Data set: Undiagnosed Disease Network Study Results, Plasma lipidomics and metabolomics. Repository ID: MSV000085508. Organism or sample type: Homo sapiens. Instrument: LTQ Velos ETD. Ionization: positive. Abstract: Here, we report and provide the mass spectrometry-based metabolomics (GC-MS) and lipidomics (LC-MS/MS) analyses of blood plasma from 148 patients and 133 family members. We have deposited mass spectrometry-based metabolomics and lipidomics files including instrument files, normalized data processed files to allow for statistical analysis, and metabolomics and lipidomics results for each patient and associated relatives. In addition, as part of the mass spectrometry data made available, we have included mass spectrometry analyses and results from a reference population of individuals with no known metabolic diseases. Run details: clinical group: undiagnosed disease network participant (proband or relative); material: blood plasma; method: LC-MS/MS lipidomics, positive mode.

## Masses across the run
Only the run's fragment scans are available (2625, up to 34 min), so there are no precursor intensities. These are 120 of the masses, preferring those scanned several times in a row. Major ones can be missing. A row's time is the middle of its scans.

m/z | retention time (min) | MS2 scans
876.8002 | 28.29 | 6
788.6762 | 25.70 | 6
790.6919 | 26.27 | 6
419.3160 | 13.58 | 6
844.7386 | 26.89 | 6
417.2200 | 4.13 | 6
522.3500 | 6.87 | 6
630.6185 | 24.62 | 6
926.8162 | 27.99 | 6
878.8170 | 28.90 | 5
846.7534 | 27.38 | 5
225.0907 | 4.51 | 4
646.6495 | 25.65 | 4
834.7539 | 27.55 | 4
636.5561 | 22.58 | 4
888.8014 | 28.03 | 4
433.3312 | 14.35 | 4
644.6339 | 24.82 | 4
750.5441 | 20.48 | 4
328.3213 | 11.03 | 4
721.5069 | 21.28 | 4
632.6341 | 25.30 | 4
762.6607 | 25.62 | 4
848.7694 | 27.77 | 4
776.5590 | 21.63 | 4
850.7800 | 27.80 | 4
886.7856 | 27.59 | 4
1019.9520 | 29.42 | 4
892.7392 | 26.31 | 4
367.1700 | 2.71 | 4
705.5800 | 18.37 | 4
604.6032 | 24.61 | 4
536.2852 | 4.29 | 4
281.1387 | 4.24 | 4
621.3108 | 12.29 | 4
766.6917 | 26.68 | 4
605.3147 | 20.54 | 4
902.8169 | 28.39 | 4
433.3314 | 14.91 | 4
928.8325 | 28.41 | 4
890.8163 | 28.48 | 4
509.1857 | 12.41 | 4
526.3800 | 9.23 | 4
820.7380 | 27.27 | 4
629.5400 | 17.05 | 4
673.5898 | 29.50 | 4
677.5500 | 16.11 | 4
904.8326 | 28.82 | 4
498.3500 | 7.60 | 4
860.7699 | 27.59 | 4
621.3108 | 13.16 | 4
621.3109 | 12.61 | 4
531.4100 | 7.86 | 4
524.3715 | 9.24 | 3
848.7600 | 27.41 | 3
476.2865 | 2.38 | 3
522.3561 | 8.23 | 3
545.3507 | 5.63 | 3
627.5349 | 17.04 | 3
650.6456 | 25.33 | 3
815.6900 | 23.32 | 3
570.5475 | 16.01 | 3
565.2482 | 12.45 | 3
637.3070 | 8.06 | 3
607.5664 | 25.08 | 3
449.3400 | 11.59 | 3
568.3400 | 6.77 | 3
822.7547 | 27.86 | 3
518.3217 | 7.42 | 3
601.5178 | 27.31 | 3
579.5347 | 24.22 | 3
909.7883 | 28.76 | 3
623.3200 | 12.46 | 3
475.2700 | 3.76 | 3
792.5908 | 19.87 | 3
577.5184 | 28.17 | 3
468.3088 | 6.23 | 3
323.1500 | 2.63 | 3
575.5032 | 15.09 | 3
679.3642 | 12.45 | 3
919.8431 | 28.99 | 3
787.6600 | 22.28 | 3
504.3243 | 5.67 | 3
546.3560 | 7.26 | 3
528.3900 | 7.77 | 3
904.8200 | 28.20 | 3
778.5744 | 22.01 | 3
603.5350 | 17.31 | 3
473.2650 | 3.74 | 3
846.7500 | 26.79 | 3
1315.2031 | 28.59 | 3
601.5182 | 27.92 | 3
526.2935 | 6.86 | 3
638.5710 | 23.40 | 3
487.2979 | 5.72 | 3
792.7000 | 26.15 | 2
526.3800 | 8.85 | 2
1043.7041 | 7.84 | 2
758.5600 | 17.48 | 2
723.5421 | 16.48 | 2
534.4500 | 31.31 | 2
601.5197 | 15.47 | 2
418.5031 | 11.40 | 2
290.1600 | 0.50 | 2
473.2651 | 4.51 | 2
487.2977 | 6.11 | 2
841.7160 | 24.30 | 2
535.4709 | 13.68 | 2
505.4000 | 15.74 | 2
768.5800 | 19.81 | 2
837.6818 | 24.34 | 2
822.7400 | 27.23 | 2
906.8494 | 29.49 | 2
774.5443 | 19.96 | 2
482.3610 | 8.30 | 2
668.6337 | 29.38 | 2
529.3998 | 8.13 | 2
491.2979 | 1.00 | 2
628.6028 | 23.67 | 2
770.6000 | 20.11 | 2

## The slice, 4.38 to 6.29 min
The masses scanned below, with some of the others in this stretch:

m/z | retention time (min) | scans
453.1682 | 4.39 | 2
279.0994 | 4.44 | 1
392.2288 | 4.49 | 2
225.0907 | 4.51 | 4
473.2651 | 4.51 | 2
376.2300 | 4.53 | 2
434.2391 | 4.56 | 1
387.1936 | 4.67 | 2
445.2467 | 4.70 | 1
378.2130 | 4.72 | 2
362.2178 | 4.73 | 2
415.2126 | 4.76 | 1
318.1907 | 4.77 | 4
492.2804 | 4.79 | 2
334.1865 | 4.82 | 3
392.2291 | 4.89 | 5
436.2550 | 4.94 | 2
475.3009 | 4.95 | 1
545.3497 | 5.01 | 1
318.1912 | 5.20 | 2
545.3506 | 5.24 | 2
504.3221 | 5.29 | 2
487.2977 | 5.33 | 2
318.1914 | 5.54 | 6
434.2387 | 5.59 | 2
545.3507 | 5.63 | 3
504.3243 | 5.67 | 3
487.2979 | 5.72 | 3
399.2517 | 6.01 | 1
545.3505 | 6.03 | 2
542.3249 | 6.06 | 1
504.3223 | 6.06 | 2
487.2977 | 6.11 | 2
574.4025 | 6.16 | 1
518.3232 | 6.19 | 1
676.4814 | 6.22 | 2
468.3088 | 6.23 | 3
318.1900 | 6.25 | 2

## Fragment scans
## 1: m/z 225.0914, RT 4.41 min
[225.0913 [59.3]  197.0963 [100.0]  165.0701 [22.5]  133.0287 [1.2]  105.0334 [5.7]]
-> [M+H-H2O]+ of C15H14O3; best candidate, uncertain: methyl 2-hydroxy-2,2-diphenylacetate, COC(=O)C(O)(c1ccccc1)c1ccccc1.
Assigned peaks: 105.0334 C7H5O+ | 165.0701 C13H9+ (C2H4O2 lost) | 197.0963 C14H13O+ (CO lost) | 225.0913 C15H13O2+ precursor
Structure candidates for C15H14O3 [M+H-H2O]+, most likely first: methyl 2-hydroxy-2,2-diphenylacetate, COC(=O)C(O)(c1ccccc1)c1ccccc1 0.69 | not listed 0.31

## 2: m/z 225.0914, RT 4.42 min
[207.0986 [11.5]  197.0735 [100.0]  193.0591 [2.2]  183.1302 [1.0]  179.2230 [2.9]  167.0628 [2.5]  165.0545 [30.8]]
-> Ion formula C15H13O2+; adduct and structure open. A better scan would help confirm this.

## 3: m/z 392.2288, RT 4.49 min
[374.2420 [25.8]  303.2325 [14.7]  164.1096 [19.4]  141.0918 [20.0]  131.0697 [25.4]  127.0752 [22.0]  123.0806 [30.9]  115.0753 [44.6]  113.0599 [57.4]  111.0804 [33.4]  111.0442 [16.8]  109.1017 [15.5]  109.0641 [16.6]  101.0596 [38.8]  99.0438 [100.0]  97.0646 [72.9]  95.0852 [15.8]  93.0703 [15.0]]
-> Tentative composition C18H34NO8+.
Assigned peaks: 93.0703 C7H9+ | 95.0852 C7H11+ | 97.0646 C6H9O+ | 99.0438 C5H7O2+ | 101.0596 C5H9O2+ | 109.0641 C7H9O+ | 109.1017 C8H13+ | 111.0442 C6H7O2+ | 111.0804 C7H11O+ | 113.0599 C6H9O2+ | 115.0753 C6H11O2+ | 123.0806 C8H11O+ | 127.0752 C7H11O2+ | 131.0697 C6H11O3+ | 141.0918 C8H13O2+

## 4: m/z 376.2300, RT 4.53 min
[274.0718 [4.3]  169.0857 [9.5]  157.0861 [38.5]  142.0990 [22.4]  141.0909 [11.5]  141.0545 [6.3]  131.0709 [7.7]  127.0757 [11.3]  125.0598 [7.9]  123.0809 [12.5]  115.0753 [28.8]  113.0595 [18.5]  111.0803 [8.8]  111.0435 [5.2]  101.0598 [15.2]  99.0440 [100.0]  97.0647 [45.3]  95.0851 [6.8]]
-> Candidate ion formulas, none certain: C16H35NNaO7+ 0.72. Top candidate: [M+Na]+ of C16H35NO7. Under C16H35NNaO7+: assigned ions: 169.0857 C9H13O3+, 157.0861 C8H13O3+, 141.0909 C8H13O2+, 141.0545 C7H9O3+, 131.0709 C6H11O3+, 127.0757 C7H11O2+, 125.0598 C7H9O2+, 123.0809 C8H11O+, 115.0753 C6H11O2+, 113.0595 C6H9O2+, 111.0803 C7H11O+, 111.0435 C6H7O2+, 101.0598 C5H9O2+, 99.0440 C5H7O2+, 97.0647 C6H9O+, 95.0851 C7H11+. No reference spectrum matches.

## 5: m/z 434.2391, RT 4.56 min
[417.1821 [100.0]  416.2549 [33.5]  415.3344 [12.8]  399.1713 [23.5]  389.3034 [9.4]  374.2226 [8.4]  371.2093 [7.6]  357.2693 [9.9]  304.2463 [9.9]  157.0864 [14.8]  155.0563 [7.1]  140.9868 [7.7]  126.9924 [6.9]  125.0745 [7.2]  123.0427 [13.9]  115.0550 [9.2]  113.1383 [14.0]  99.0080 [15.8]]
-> Tentative composition C20H36NO9+. A better scan would help confirm this.

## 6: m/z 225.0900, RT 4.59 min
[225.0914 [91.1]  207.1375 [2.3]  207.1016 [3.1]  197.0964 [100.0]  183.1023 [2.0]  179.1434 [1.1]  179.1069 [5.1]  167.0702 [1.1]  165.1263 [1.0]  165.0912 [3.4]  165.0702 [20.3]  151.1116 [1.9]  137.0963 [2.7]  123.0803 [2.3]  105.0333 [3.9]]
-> [M+H-H2O]+ of C15H14O3; best candidate, uncertain: methyl 2-hydroxy-2,2-diphenylacetate, COC(=O)C(O)(c1ccccc1)c1ccccc1.
Assigned peaks: 165.0702 C13H9+ (C2H4O2 lost) | 197.0964 C14H13O+ (CO lost) | 225.0914 C15H13O2+ precursor
Structure candidates for C15H14O3 [M+H-H2O]+, most likely first: methyl 2-hydroxy-2,2-diphenylacetate, COC(=O)C(O)(c1ccccc1)c1ccccc1 0.68 | not listed 0.32

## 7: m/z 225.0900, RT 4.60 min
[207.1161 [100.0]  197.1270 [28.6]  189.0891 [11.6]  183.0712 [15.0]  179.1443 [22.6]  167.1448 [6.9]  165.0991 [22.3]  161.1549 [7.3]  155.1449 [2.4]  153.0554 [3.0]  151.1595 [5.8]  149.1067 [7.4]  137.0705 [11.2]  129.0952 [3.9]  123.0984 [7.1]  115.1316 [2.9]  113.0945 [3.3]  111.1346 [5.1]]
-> Ion formula C15H13O2+; adduct and structure open. A better scan would help confirm this. Much of the strong signal is not assigned to this ion.

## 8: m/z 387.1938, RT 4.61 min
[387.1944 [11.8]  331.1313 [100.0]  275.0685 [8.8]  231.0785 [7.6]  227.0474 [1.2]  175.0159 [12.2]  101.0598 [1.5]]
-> Losses from the precursor: C4H8 to 331.1313. Candidate ion formulas, none certain: C19H32O6P+ 0.18. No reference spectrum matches.

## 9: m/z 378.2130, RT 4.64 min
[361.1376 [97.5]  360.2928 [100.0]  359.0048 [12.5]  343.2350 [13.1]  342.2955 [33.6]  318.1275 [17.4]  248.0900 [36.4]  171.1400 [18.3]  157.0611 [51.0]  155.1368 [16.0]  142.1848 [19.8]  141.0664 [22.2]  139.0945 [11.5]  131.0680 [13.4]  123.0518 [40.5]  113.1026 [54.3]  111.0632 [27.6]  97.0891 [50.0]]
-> Fragments with one fitting formula: 157.0611 C6H9N2O3+, 141.0664 C6H9N2O2+. Formula: undetermined. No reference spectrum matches.

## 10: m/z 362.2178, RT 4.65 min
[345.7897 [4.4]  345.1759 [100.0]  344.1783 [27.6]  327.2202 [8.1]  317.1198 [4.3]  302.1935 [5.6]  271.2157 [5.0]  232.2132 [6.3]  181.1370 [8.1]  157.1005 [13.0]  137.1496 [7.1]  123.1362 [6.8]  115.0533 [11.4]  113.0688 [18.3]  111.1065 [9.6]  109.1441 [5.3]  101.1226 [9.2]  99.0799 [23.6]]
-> Ion formula C17H32NO7+; adduct and structure open. A better scan would help confirm this.

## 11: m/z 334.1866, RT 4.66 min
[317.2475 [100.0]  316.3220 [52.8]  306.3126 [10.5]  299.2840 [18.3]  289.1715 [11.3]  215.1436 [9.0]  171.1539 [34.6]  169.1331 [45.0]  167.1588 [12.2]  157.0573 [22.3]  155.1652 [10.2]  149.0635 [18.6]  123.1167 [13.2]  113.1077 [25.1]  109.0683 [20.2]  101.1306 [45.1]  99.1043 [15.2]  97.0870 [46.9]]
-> Tentative composition C15H28NO7+. A better scan would help confirm this. Much of the strong signal is not assigned to this ion.

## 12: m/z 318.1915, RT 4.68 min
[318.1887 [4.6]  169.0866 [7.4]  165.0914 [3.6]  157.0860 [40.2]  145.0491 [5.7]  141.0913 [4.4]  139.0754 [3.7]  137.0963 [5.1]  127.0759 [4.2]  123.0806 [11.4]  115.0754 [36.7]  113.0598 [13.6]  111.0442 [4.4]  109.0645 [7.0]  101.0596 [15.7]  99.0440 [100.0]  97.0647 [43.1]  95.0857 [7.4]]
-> Ion C15H28NO6+, likely [M+NH4]+ of C15H24O6; structure open.
Assigned peaks: 95.0857 C7H11+ | 97.0647 C6H9O+ | 99.0440 C5H7O2+ | 101.0596 C5H9O2+ | 109.0645 C7H9O+ | 111.0442 C6H7O2+ | 113.0598 C6H9O2+ | 115.0754 C6H11O2+ | 123.0806 C8H11O+ | 127.0759 C7H11O2+ | 137.0963 C9H13O+ | 141.0913 C8H13O2+ | 145.0491 C6H9O4+ | 157.0860 C8H13O3+ | 169.0866 C9H13O3+ | 318.1887 C15H28NO6+ precursor

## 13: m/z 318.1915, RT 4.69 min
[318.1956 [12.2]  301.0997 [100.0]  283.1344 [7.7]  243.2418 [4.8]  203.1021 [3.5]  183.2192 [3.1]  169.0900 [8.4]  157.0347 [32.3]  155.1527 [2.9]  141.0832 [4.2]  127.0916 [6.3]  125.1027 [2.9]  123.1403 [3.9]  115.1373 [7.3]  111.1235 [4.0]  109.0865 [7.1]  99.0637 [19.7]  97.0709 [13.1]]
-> Ion formula C15H28NO6+; adduct and structure open. A better scan would help confirm this. Much of the strong signal is not assigned to this ion.

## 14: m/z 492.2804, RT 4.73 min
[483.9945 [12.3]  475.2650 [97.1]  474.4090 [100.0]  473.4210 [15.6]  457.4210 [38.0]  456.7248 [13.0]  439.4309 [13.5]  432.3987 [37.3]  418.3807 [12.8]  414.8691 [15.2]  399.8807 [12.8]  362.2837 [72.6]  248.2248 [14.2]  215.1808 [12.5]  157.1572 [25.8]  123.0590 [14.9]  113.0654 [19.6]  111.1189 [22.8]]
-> Ion formula C23H42NO10+; adduct and structure open. A better scan would help confirm this.

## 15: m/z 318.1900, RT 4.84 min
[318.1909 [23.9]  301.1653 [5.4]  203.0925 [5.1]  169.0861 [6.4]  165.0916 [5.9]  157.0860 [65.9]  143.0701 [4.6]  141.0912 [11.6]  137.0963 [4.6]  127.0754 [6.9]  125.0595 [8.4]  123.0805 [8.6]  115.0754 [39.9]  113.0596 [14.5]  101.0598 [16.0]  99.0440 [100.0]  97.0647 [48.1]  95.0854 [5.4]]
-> Ion C15H28NO6+, likely [M+NH4]+ of C15H24O6; structure open.
Assigned peaks: 95.0854 C7H11+ | 97.0647 C6H9O+ | 99.0440 C5H7O2+ | 101.0598 C5H9O2+ | 113.0596 C6H9O2+ | 115.0754 C6H11O2+ | 123.0805 C8H11O+ | 125.0595 C7H9O2+ | 127.0754 C7H11O2+ | 137.0963 C9H13O+ | 141.0912 C8H13O2+ | 143.0701 C7H11O3+ | 157.0860 C8H13O3+ | 165.0916 C10H13O2+ | 169.0861 C9H13O3+ | 203.0925 C9H15O5+ | 301.1653 C15H25O6+ (NH3 lost) | 318.1909 C15H28NO6+ precursor

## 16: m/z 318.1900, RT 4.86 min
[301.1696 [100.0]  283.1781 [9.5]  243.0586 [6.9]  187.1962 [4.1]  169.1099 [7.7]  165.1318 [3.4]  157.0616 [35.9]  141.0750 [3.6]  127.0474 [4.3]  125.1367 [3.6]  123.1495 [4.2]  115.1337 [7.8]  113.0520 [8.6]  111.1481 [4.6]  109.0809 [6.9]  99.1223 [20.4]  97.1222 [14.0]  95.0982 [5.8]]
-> Ion formula C15H28NO6+; adduct and structure open. A better scan would help confirm this. Much of the strong signal is not assigned to this ion.

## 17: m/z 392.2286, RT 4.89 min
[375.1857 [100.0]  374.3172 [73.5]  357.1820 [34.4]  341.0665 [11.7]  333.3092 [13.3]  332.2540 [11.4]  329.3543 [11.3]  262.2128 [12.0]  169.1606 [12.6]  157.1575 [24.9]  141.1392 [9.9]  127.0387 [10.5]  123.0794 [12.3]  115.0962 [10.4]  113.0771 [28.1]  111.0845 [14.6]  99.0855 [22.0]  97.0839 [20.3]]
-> Tentative composition C18H34NO8+. A better scan would help confirm this.

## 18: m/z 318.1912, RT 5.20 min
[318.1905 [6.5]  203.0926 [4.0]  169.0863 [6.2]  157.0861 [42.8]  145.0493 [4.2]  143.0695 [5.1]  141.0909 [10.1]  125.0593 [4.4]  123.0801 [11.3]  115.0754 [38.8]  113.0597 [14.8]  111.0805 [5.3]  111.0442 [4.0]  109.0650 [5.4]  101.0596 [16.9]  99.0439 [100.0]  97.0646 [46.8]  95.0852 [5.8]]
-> Ion formula C15H28NO6+; adduct and structure open.
Assigned peaks: 95.0852 C7H11+ | 97.0646 C6H9O+ | 99.0439 C5H7O2+ | 101.0596 C5H9O2+ | 109.0650 C7H9O+ | 111.0442 C6H7O2+ | 111.0805 C7H11O+ | 113.0597 C6H9O2+ | 115.0754 C6H11O2+ | 123.0801 C8H11O+ | 125.0593 C7H9O2+ | 141.0909 C8H13O2+ | 143.0695 C7H11O3+ | 145.0493 C6H9O4+ | 157.0861 C8H13O3+ | 169.0863 C9H13O3+ | 318.1905 C15H28NO6+ precursor

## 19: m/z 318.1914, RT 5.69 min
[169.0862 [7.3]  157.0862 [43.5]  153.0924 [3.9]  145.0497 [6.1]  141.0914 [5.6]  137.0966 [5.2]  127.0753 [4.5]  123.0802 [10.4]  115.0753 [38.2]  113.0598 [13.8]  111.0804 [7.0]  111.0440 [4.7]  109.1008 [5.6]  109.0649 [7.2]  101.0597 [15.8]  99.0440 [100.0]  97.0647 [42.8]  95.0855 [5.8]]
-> Ion formula C15H28NO6+; adduct and structure open.
Assigned peaks: 95.0855 C7H11+ | 97.0647 C6H9O+ | 99.0440 C5H7O2+ | 101.0597 C5H9O2+ | 109.0649 C7H9O+ | 109.1008 C8H13+ | 111.0440 C6H7O2+ | 111.0804 C7H11O+ | 113.0598 C6H9O2+ | 115.0753 C6H11O2+ | 123.0802 C8H11O+ | 127.0753 C7H11O2+ | 137.0966 C9H13O+ | 141.0914 C8H13O2+ | 145.0497 C6H9O4+ | 157.0862 C8H13O3+ | 169.0862 C9H13O3+

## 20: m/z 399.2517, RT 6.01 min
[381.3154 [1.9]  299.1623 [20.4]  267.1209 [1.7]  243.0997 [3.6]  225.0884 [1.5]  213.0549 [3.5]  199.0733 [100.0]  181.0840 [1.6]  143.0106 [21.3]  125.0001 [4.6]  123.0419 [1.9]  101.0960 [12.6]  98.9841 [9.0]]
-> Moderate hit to Tri(butoxyethyl)phosphate, CCCCOCCOP(=O)(OCCOCCCC)OCCOCCCC; C18H39O7P as [M+H]+. The formula is firmer than the structure. Compound class: Organic acids and derivatives / Organic phosphoric acids and derivatives.
Assigned peaks: 98.9841 H4O4P+ | 101.0960 C6H13O+ | 125.0001 C2H6O4P+ | 143.0106 C2H8O5P+ | 199.0733 C6H16O5P+ | 225.0884 C8H18O5P+ | 243.0997 C8H20O6P+ | 299.1623 C12H28O6P+

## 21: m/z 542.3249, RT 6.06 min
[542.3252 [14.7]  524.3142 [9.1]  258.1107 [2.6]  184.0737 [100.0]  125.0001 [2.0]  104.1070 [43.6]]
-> [M+H]+ of LPC 20:5, C28H48NO7P (rule-based lipid annotation). Double-bond position and branching are not determined.
Assigned peaks: 104.1070 C5H14NO+ | 184.0737 C5H15NO4P+ | 524.3142 C28H47NO6P+ (H2O lost) | 542.3252 C28H49NO7P+ precursor

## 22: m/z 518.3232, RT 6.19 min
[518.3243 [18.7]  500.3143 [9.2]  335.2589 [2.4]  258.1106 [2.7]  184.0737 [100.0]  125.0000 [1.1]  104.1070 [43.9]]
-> lysophosphatidylcholine; LPC 18:3; C26H48NO7P; [M+H]+.
Assigned peaks: 104.1070 C5H14NO+ | 184.0737 C5H15NO4P+ | 500.3143 C26H47NO6P+ (H2O lost) | 518.3243 C26H49NO7P+ precursor

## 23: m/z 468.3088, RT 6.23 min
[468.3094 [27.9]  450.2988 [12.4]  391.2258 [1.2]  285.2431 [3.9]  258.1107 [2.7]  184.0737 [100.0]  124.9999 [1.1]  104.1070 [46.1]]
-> LPC 14:0, C22H46NO7P, [M+H]+; lysophosphatidylcholine by its class-specific fragments. The spectrum gives chain length, not branching or attachment site.
Assigned peaks: 104.1070 C5H14NO+ | 184.0737 C5H15NO4P+ | 450.2988 C22H45NO6P+ (H2O lost) | 468.3094 C22H47NO7P+ precursor

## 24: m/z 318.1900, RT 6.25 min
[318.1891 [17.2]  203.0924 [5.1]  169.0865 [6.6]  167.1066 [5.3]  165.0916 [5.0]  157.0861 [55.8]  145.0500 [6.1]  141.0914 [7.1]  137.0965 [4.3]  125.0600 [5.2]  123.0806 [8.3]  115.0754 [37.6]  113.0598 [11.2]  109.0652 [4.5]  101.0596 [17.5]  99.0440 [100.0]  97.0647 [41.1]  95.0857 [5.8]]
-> Ion C15H28NO6+, likely [M+NH4]+ of C15H24O6; structure open.
Assigned peaks: 95.0857 C7H11+ | 97.0647 C6H9O+ | 99.0440 C5H7O2+ | 101.0596 C5H9O2+ | 109.0652 C7H9O+ | 113.0598 C6H9O2+ | 115.0754 C6H11O2+ | 123.0806 C8H11O+ | 125.0600 C7H9O2+ | 137.0965 C9H13O+ | 141.0914 C8H13O2+ | 145.0500 C6H9O4+ | 157.0861 C8H13O3+ | 165.0916 C10H13O2+ | 167.1066 C10H15O2+ | 169.0865 C9H13O3+ | 203.0924 C9H15O5+ | 318.1891 C15H28NO6+ precursor

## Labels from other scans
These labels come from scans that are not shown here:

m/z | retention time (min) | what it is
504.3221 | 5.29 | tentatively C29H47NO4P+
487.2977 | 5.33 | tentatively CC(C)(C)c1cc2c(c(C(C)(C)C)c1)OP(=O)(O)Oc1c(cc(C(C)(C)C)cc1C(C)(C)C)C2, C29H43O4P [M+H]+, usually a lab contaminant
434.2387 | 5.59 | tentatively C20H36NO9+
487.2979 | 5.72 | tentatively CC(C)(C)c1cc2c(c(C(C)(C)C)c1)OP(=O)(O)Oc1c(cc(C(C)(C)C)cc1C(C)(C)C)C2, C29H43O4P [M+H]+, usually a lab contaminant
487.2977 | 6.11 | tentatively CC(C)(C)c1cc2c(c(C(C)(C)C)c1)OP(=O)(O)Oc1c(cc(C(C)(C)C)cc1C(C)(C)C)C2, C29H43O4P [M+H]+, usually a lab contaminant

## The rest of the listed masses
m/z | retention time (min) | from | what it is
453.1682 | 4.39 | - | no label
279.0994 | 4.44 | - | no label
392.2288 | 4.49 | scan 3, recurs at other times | tentatively C18H34NO8+ (perhaps background, or a peak's tail)
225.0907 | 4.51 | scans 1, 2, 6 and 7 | tentatively methyl 2-hydroxy-2,2-diphenylacetate, C15H14O3 [M+H-H2O]+
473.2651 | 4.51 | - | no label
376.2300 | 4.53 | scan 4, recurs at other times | no label (perhaps background, or a peak's tail)
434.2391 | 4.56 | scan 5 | tentatively C20H36NO9+
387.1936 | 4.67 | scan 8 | no label
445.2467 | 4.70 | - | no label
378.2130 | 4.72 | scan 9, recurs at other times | no label (perhaps background, or a peak's tail)
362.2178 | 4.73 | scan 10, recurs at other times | probably C17H32NO7+ (perhaps background, or a peak's tail)
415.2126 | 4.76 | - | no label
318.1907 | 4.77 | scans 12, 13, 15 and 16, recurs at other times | probably C15H24O6 [M+NH4]+ (perhaps background, or a peak's tail)
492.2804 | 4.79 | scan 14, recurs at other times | probably C23H42NO10+ (perhaps background, or a peak's tail)
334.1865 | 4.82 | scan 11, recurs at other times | tentatively C15H28NO7+ (the spectrum may be mixed) (perhaps background, or a peak's tail)
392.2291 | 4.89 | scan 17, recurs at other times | tentatively C18H34NO8+ (perhaps background, or a peak's tail)
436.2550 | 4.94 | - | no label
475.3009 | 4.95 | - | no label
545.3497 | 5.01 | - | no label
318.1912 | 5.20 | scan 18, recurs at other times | C15H28NO6+ (perhaps background, or a peak's tail)
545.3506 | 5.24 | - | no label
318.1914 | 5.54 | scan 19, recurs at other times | C15H28NO6+ (perhaps background, or a peak's tail)
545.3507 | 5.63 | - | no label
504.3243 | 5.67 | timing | probably [M+NH4]+ of the molecule that gives 487.2979 (C29H43O4P), usually a lab contaminant
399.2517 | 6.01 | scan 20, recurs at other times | tentatively Tri(butoxyethyl)phosphate or an isomer, C18H39O7P [M+H]+, usually a lab contaminant (perhaps background, or a peak's tail)
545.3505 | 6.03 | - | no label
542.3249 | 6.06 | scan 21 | LPC 20:5, C28H48NO7P [M+H]+
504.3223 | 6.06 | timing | probably [M+NH4]+ of the molecule that gives 487.2977 (C29H43O4P), usually a lab contaminant
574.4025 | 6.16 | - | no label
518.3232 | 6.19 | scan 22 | LPC 18:3, C26H48NO7P [M+H]+
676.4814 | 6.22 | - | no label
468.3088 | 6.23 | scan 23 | LPC 14:0, C22H46NO7P [M+H]+
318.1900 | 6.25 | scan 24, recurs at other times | probably C15H24O6 [M+NH4]+ (perhaps background, or a peak's tail)

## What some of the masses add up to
- At 5.72 min, 2 masses probably come from one molecule, tentatively CC(C)(C)c1cc2c(c(C(C)(C)C)c1)OP(=O)(O)Oc1c(cc(C(C)(C)C)cc1C(C)(C)C)C2 (C29H43O4P), usually a lab contaminant: 487.2979 [M+H]+ and 504.3243 [M+NH4]+.
- At 6.11 min, 2 masses probably come from one molecule, tentatively CC(C)(C)c1cc2c(c(C(C)(C)C)c1)OP(=O)(O)Oc1c(cc(C(C)(C)C)cc1C(C)(C)C)C2 (C29H43O4P), usually a lab contaminant: 487.2977 [M+H]+ and 504.3223 [M+NH4]+.